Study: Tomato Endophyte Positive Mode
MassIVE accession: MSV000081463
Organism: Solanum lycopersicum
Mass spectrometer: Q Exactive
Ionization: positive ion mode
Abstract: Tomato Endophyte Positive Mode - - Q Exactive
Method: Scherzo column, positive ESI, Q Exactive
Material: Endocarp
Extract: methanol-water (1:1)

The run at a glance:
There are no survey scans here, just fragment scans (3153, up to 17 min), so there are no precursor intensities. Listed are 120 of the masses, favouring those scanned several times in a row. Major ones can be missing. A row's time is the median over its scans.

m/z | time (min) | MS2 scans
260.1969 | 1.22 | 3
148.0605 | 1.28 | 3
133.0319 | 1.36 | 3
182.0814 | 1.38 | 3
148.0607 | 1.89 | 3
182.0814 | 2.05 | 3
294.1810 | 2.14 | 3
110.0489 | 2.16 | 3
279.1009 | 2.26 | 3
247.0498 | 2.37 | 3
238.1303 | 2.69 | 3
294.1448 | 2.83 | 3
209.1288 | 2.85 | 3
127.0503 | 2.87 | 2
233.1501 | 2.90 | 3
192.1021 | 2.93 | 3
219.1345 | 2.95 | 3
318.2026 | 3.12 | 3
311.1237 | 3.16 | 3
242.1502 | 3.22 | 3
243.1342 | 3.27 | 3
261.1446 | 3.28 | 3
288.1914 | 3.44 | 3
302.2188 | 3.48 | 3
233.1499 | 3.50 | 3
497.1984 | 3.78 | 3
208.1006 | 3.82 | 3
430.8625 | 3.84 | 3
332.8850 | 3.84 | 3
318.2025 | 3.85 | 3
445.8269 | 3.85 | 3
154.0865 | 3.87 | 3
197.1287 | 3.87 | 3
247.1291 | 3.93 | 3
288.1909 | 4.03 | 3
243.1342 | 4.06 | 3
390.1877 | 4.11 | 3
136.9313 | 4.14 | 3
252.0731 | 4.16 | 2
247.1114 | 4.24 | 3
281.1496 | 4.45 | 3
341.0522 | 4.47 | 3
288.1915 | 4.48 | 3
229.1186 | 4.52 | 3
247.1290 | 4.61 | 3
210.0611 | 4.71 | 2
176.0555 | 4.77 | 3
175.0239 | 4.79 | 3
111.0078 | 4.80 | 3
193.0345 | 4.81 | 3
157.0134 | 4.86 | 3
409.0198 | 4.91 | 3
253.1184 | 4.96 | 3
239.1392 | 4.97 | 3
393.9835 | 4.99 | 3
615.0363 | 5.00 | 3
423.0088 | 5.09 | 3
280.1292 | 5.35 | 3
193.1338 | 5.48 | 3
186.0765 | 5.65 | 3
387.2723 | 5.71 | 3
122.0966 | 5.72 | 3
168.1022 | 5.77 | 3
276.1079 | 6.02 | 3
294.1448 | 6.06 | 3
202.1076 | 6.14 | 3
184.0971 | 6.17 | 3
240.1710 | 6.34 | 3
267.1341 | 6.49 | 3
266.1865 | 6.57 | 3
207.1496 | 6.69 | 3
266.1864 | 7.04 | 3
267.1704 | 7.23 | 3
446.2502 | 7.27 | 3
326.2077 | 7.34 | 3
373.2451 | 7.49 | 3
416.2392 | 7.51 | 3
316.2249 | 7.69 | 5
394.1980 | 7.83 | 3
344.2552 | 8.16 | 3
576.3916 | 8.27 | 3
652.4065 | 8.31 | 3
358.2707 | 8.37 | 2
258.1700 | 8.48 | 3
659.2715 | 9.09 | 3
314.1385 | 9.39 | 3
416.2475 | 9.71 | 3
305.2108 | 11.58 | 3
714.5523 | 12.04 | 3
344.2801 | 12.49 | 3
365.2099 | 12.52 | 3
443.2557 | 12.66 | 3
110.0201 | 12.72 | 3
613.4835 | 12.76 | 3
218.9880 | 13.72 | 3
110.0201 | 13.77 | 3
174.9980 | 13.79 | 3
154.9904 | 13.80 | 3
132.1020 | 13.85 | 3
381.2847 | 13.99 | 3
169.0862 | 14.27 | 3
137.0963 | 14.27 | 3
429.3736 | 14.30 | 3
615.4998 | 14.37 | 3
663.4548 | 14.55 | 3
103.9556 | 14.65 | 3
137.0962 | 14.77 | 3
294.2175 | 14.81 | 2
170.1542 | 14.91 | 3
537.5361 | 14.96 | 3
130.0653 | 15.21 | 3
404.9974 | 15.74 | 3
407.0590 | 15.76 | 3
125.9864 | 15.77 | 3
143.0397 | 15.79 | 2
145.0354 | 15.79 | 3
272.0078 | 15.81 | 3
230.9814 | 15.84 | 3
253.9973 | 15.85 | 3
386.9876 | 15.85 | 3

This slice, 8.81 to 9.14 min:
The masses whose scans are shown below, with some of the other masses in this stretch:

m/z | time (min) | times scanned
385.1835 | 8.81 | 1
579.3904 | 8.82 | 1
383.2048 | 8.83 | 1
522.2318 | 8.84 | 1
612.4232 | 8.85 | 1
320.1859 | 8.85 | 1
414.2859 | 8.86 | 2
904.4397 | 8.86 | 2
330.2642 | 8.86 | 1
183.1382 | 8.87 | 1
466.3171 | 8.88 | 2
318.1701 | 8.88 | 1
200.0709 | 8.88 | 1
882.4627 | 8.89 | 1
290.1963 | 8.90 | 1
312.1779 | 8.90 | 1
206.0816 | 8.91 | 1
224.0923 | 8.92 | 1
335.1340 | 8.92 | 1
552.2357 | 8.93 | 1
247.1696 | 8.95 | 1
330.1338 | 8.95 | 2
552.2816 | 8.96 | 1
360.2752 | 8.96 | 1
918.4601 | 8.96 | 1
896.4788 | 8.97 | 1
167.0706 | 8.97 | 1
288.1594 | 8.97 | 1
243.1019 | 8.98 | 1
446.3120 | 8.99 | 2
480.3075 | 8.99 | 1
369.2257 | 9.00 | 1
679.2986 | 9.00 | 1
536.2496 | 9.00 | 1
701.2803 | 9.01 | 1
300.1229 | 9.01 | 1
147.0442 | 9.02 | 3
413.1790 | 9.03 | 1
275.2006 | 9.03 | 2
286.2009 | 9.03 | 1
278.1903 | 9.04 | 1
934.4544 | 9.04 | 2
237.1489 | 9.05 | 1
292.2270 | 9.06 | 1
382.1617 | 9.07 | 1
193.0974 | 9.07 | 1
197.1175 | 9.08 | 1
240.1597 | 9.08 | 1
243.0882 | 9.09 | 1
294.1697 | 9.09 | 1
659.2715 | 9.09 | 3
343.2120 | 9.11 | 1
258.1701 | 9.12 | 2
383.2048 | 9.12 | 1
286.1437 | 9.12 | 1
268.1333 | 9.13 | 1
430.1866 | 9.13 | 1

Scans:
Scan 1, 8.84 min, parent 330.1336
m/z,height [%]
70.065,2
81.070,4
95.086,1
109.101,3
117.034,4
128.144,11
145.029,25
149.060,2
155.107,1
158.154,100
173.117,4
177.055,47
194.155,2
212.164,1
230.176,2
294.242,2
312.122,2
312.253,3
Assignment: The ion is C18H20NO5+.

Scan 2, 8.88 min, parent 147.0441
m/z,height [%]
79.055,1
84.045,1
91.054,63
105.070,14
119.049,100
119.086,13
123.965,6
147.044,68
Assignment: The ion is C9H7O2+.
Peak formulas, by exact mass:
91.054 C7H7+ (C2O2 lost)
119.049 C8H7O+ (CO lost)
147.044 C9H7O2+ precursor

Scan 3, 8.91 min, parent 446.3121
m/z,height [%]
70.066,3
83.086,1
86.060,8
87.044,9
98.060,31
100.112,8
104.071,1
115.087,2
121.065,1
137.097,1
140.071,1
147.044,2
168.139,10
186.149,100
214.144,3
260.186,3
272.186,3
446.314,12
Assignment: Ion formula probably C23H44NO7+. Another ion of the same compound would help confirm this.
Peak formulas, by exact mass:
86.060 C4H8NO+
87.044 C4H7O2+
98.060 C5H8NO+
100.112 C6H14N+
168.139 C10H18NO+
186.149 C10H20NO2+
446.314 C23H44NO7+ precursor

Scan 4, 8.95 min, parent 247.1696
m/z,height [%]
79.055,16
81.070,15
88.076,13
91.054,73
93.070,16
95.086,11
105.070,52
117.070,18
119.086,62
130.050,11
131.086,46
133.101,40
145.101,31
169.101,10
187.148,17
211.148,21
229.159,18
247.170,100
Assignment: Mass differences fit H2O to 229.159, 2 H2O to 211.148, C2H4O2 to 187.148. By mass alone: 145.101 C11H13+, 133.101 C10H13+, 131.086 C10H11+, 119.086 C9H11+, 117.070 C9H9+, 105.070 C8H9+, 95.086 C7H11+, 93.070 C7H9+, 91.054 C7H7+, 81.070 C6H9+, 79.055 C6H7+.

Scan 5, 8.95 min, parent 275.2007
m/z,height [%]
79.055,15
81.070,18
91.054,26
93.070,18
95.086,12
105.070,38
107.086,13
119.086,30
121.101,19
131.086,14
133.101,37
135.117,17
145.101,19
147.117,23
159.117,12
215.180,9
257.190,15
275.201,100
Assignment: The ion is C18H27O2+. Class: Fatty Acyls.
Peak formulas, by exact mass:
79.055 C6H7+
81.070 C6H9+
91.054 C7H7+
93.070 C7H9+
95.086 C7H11+
105.070 C8H9+
107.086 C8H11+
119.086 C9H11+
121.101 C9H13+
131.086 C10H11+
133.101 C10H13+
135.117 C10H15+
145.101 C11H13+
147.117 C11H15+
159.117 C12H15+
215.180 C16H23+ (C2H4O2 lost)
257.190 C18H25O+ (H2O lost)
275.201 C18H27O2+ precursor

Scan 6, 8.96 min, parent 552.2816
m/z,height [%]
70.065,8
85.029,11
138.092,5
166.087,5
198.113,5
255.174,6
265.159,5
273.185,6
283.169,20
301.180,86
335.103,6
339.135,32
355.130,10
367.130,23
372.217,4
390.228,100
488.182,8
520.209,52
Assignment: Likely formula C28H41NO10 ([M+H]+, ion C28H42NO10+).
Peak formulas, by exact mass:
70.065 C4H8N+
85.029 C4H5O2+
138.092 C8H12NO+
166.087 C9H12NO2+
198.113 C10H16NO3+
255.174 C18H23O+
265.159 C19H21O+
273.185 C18H25O2+
283.169 C19H23O2+
301.180 C19H25O3+
372.217 C22H30NO4+
390.228 C22H32NO5+

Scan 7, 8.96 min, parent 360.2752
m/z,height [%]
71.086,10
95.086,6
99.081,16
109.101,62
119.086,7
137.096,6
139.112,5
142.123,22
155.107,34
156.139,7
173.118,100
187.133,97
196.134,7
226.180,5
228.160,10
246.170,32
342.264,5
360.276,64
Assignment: Likely formula C19H37NO5 ([M+H]+, ion C19H38NO5+).
Peak formulas, by exact mass:
71.086 C5H11+
95.086 C7H11+
99.081 C6H11O+
109.101 C8H13+
119.086 C9H11+
137.096 C9H13O+
139.112 C9H15O+
142.123 C8H16NO+
155.107 C9H15O2+
156.139 C9H18NO+
173.118 C9H17O3+
187.133 C10H19O3+
196.134 C11H18NO2+
226.180 C13H24NO2+
228.160 C12H22NO3+
246.170 C12H24NO4+
342.264 C19H36NO4+ (H2O lost)
360.276 C19H38NO5+ precursor

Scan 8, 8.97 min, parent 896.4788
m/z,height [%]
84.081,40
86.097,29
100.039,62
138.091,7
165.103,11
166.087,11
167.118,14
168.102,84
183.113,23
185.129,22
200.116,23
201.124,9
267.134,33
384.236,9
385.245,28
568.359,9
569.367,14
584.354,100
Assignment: By mass alone: 167.118 C9H15N2O+, 165.103 C9H13N2O+, 138.091 C8H12NO+, 100.039 C4H6NO2+, 86.097 C5H12N+, 84.081 C5H10N+.

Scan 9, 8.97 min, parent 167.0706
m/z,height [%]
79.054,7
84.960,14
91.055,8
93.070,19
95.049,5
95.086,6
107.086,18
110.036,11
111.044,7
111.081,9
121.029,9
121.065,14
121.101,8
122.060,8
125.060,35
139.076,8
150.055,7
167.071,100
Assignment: The ion is C9H11O3+.
Peak formulas, by exact mass:
79.054 C6H7+ (C3H4O3 lost)
91.055 C7H7+ (C2H4O3 lost)
93.070 C7H9+ (C2H2O3 lost)
95.049 C6H7O+ (C3H4O2 lost)
95.086 C7H11+ (C2O3 lost)
110.036 C6H6O2+•
111.044 C6H7O2+ (C3H4O lost)
111.081 C7H11O+ (C2O2 lost)
121.029 C7H5O2+ (C2H6O lost)
121.065 C8H9O+ (CH2O2 lost)
125.060 C7H9O2+ (C2H2O lost)
139.076 C8H11O2+ (CO lost)
167.071 C9H11O3+ precursor

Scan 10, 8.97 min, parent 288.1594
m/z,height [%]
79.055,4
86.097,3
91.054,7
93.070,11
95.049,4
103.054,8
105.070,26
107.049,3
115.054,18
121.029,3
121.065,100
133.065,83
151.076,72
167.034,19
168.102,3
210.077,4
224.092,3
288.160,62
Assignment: The ion is C17H22NO3+.
Peak formulas, by exact mass:
79.055 C6H7+
91.054 C7H7+
93.070 C7H9+
95.049 C6H7O+
103.054 C8H7+
105.070 C8H9+
115.054 C9H7+
121.065 C8H9O+
133.065 C9H9O+
151.076 C9H11O2+
288.160 C17H22NO3+ precursor

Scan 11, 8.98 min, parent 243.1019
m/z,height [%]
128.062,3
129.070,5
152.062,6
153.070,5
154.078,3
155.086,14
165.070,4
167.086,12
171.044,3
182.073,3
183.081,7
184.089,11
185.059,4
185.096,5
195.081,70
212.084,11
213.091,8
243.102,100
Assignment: The ion is C15H15O3+.
Peak formulas, by exact mass:
129.070 C10H9+
153.070 C12H9+ (C3H6O3 lost)
155.086 C12H11+ (C3H4O3 lost)
165.070 C13H9+ (C2H6O3 lost)
167.086 C13H11+ (C2H4O3 lost)
171.044 C11H7O2+ (C4H8O lost)
183.081 C13H11O+ (C2H4O2 lost)
184.089 C13H12O+•
185.059 C12H9O2+ (C3H6O lost)
185.096 C13H13O+ (C2H2O2 lost)
195.081 C14H11O+ (CH4O2 lost)
212.084 C14H12O2+•
213.091 C14H13O2+ (CH2O lost)
243.102 C15H15O3+ precursor

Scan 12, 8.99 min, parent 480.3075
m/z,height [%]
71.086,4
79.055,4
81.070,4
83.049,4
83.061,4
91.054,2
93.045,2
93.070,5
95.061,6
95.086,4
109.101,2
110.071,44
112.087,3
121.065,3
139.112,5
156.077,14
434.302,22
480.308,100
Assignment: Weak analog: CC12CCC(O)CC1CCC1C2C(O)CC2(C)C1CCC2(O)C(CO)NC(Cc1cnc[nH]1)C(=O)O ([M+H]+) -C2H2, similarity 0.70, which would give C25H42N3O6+. Formula candidates: C25H42N3O6+, score 0.75. Top candidate: [M+H]+ of C25H41N3O6. If C25H42N3O6+: fragments: 434.302 C24H40N3O4+, 156.077 C6H10N3O2+, 139.112 C9H15O+, 121.065 C8H9O+, 112.087 C5H10N3+, 110.071 C5H8N3+, 109.101 C8H13+, 95.086 C7H11+, 95.061 C5H7N2+, 93.070 C7H9+, 93.045 C5H5N2+, 91.054 C7H7+, 83.061 C4H7N2+, 83.049 C5H7O+, 81.070 C6H9+, 79.055 C6H7+, 71.086 C5H11+. Mass differences fit CH2O2 to 434.302.

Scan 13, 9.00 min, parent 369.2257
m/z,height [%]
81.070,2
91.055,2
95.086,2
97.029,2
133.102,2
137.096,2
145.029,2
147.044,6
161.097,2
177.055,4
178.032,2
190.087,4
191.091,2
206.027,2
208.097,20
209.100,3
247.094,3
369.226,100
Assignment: By mass alone: 133.102 C10H13+, 97.029 C5H5O2+, 95.086 C7H11+, 91.055 C7H7+, 81.070 C6H9+.

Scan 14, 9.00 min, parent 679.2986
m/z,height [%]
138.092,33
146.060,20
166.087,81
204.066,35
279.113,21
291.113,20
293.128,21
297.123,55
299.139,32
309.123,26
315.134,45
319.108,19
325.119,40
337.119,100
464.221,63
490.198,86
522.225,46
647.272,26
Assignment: [M+H]+ of C35H42N4O10; best candidate, uncertain: Hv-NCC-1, COC(=O)C1C(=O)c2c([nH]c(Cc3[nH]c(C=O)c(C)c3CCO)c2C)C1c1[nH]c(CC2NC(=O)C(C(O)CO)=C2C)c(C)c1CCC(=O)O. Class: Tetrapyrroles and derivatives.
Structure candidates for C35H42N4O10 [M+H]+, most likely first:
Hv-NCC-1, COC(=O)C1C(=O)c2c([nH]c(Cc3[nH]c(C=O)c(C)c3CCO)c2C)C1c1[nH]c(CC2NC(=O)C(C(O)CO)=C2C)c(C)c1CCC(=O)O: 0.58
not listed: 0.42
Peak formulas, by exact mass:
138.092 C8H12NO+
146.060 C9H8NO+
166.087 C9H12NO2+
204.066 C11H10NO3+
279.113 C17H15N2O2+
291.113 C18H15N2O2+
293.128 C18H17N2O2+
297.123 C17H17N2O3+
299.139 C17H19N2O3+
309.123 C18H17N2O3+
315.134 C17H19N2O4+
319.108 C19H15N2O3+
325.119 C18H17N2O4+
337.119 C19H17N2O4+
490.198 C27H28N3O6+
522.225 C28H32N3O7+
647.272 C34H39N4O9+ (CH4O lost)

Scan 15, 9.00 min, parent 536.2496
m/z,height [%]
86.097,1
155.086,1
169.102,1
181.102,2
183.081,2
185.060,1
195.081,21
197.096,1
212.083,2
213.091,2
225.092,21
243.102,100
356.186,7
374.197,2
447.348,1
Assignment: The ion is C27H38NO10+.
Peak formulas, by exact mass:
195.081 C14H11O+
225.092 C15H13O2+
243.102 C15H15O3+
356.186 C21H26NO4+

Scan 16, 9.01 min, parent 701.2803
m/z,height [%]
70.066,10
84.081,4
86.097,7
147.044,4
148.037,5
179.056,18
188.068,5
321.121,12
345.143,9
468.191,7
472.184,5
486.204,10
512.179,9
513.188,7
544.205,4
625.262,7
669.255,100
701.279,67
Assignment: Comes out with scan 14, and together they fit one molecule, C35H42N4O10, as [M+H]+ there and [M+Na]+ here. So this ion is probably C35H42N4NaO10+.
Structure candidates for C35H42N4O10 [M+Na]+, most likely first:
Hv-NCC-1, COC(=O)C1C(=O)c2c([nH]c(Cc3[nH]c(C=O)c(C)c3CCO)c2C)C1c1[nH]c(CC2NC(=O)C(C(O)CO)=C2C)c(C)c1CCC(=O)O: 0.40
not listed: 0.60
Peak formulas, by exact mass:
70.066 C4H8N+
86.097 C5H12N+
147.044 C9H7O2+
148.037 C6H7NNaO2+
188.068 C9H11NNaO2+
472.184 C25H27N3NaO5+
512.179 C27H27N3NaO6+
625.262 C33H38N4NaO7+ (C2H4O3 lost)
669.255 C34H38N4NaO9+ (CH4O lost)
701.279 C35H42N4NaO10+ precursor

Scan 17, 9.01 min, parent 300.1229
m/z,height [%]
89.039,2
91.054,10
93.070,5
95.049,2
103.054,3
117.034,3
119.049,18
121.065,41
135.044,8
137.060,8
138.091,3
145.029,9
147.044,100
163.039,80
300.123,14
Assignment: The ion is C17H18NO4+. Class: Cinnamic acids and derivatives.
Peak formulas, by exact mass:
91.054 C7H7+
93.070 C7H9+
119.049 C8H7O+
121.065 C8H9O+
135.044 C8H7O2+
137.060 C8H9O2+
145.029 C9H5O2+
147.044 C9H7O2+
163.039 C9H7O3+
300.123 C17H18NO4+ precursor

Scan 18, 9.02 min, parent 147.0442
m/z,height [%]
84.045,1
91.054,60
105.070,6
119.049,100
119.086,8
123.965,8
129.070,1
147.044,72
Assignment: The ion is C9H7O2+.
Peak formulas, by exact mass:
91.054 C7H7+ (C2O2 lost)
119.049 C8H7O+ (CO lost)
147.044 C9H7O2+ precursor

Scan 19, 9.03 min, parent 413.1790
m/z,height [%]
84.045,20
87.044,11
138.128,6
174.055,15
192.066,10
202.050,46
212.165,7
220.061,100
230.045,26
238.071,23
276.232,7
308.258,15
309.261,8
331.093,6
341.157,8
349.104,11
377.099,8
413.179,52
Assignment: Ion formula probably C20H29O9+. A better scan would help confirm this.

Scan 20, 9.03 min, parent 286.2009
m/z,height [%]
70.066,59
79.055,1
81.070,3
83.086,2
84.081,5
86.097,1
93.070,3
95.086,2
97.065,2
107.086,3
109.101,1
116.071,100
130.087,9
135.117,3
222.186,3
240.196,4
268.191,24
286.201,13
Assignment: The ion is C15H28NO4+. Class: Carboxylic acids and derivatives.
Peak formulas, by exact mass:
70.066 C4H8N+
84.081 C5H10N+
116.071 C5H10NO2+
130.087 C6H12NO2+
240.196 C14H26NO2+ (CH2O2 lost)
268.191 C15H26NO3+ (H2O lost)
286.201 C15H28NO4+ precursor

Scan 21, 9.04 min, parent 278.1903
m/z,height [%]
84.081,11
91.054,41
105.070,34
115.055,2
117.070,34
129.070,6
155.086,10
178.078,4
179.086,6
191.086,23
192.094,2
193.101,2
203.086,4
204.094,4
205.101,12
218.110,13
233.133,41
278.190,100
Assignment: Putatively Amitriptyline (C20H23N, [M+H]+): CN(C)CCC=C1c2ccccc2CCc2ccccc21. Class: Benzenoids / Dibenzocycloheptenes.
Peak formulas, by exact mass:
84.081 C5H10N+
91.054 C7H7+ benzyl/tropylium
105.070 C8H9+
115.055 C9H7+
117.070 C9H9+
129.070 C10H9+
155.086 C12H11+
178.078 C14H10+•
179.086 C14H11+ (C6H13N lost)
191.086 C15H11+ (C5H13N lost)
193.101 C15H13+ (C5H11N lost)
204.094 C16H12+•
205.101 C16H13+ (piece *C=C1c2ccccc2CCc2ccccc21)
218.110 C17H14+•
233.133 C18H17+ (C2H7N lost)
278.190 C20H24N+ precursor

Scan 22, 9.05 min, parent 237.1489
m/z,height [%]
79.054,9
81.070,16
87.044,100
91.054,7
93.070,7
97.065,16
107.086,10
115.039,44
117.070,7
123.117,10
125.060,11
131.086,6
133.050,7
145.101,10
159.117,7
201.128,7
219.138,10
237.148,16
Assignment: The ion is C14H21O3+.
Peak formulas, by exact mass:
79.054 C6H7+
81.070 C6H9+
87.044 C4H7O2+
91.054 C7H7+
93.070 C7H9+
97.065 C6H9O+
107.086 C8H11+
115.039 C5H7O3+
117.070 C9H9+
123.117 C9H15+
125.060 C7H9O2+
131.086 C10H11+
145.101 C11H13+ (C3H8O3 lost)
159.117 C12H15+ (C2H6O3 lost)
201.128 C14H17O+ (2 H2O lost)
219.138 C14H19O2+ (H2O lost)
237.148 C14H21O3+ precursor

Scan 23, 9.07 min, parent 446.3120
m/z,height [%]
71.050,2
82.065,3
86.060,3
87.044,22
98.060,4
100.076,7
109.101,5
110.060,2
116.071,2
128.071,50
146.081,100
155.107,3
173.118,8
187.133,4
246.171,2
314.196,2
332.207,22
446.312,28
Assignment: Ion formula probably C23H44NO7+.
Peak formulas, by exact mass:
87.044 C4H7O2+
98.060 C5H8NO+
100.076 C5H10NO+
109.101 C8H13+
128.071 C6H10NO2+
146.081 C6H12NO3+
173.118 C9H17O3+
332.207 C16H30NO6+
446.312 C23H44NO7+ precursor

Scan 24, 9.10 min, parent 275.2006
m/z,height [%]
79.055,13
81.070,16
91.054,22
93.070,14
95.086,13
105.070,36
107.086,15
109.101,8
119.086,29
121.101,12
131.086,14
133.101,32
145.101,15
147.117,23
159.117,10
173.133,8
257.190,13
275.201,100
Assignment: The ion is C18H27O2+. Class: Fatty Acyls.
Peak formulas, by exact mass:
79.055 C6H7+
81.070 C6H9+
91.054 C7H7+
93.070 C7H9+
95.086 C7H11+
105.070 C8H9+
107.086 C8H11+
109.101 C8H13+
119.086 C9H11+
121.101 C9H13+
131.086 C10H11+
133.101 C10H13+
145.101 C11H13+
147.117 C11H15+
159.117 C12H15+
173.133 C13H17+
257.190 C18H25O+ (H2O lost)
275.201 C18H27O2+ precursor

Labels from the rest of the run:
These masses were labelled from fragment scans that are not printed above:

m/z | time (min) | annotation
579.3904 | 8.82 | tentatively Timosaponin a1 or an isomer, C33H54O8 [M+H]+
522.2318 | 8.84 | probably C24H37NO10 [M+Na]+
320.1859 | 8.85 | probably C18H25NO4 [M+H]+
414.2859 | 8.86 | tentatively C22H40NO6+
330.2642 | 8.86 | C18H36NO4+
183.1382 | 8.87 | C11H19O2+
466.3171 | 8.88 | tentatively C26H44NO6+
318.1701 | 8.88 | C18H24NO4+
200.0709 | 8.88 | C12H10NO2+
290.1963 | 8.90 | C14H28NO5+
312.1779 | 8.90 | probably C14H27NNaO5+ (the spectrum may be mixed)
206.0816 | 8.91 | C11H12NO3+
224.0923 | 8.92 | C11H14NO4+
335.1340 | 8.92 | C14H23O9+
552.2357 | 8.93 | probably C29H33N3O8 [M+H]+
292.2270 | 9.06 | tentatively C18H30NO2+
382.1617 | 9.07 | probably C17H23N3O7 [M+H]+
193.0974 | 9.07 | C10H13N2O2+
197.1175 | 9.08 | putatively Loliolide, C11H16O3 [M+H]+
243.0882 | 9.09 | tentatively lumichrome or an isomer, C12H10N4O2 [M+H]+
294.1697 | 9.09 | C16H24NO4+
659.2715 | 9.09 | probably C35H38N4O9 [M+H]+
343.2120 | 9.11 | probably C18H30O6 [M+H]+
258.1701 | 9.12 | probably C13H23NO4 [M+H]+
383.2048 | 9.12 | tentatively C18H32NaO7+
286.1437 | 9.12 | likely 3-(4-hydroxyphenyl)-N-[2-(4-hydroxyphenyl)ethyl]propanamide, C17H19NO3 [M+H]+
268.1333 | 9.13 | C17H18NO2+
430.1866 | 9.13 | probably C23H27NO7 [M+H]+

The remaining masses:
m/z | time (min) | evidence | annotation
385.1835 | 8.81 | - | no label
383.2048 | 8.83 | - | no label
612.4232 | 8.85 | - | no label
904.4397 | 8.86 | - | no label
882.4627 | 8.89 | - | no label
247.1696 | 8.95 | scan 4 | no label
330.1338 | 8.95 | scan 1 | probably C18H20NO5+
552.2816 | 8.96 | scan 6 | probably C28H41NO10 [M+H]+
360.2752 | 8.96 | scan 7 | probably C19H37NO5 [M+H]+
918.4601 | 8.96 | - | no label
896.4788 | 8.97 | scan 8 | no label
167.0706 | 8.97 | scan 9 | C9H11O3+
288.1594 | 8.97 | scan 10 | C17H22NO3+
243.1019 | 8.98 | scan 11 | C15H15O3+
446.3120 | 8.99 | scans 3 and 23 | tentatively C23H44NO7+
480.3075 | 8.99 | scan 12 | no label
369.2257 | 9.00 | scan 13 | no label
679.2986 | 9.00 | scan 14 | tentatively Hv-NCC-1, C35H42N4O10 [M+H]+
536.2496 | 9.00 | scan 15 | C27H38NO10+
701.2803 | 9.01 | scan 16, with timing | probably [M+Na]+ of the molecule that gives 679.2986 (tentatively Hv-NCC-1)
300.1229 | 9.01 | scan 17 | C17H18NO4+
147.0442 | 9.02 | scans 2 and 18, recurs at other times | C9H7O2+ (perhaps background, or a peak's tail)
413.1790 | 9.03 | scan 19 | tentatively C20H29O9+
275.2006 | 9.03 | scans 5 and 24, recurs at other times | C18H27O2+ (perhaps background, or a peak's tail)
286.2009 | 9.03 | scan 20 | C15H28NO4+
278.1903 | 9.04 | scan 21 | putatively Amitriptyline, C20H23N [M+H]+
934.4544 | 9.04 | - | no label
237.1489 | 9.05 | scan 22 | C14H21O3+
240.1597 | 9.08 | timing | probably [M+H-H2O]+ of the molecule that gives 258.1701 (C13H23NO4)

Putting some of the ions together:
- At 9.00 min, 2 masses probably come from one molecule, tentatively Hv-NCC-1 (C35H42N4O10): 679.2986 [M+H]+ and 701.2803 [M+Na]+.
- At 9.12 min, 2 masses probably come from one molecule, C13H23NO4: 258.1701 [M+H]+ and 240.1597 [M+H-H2O]+.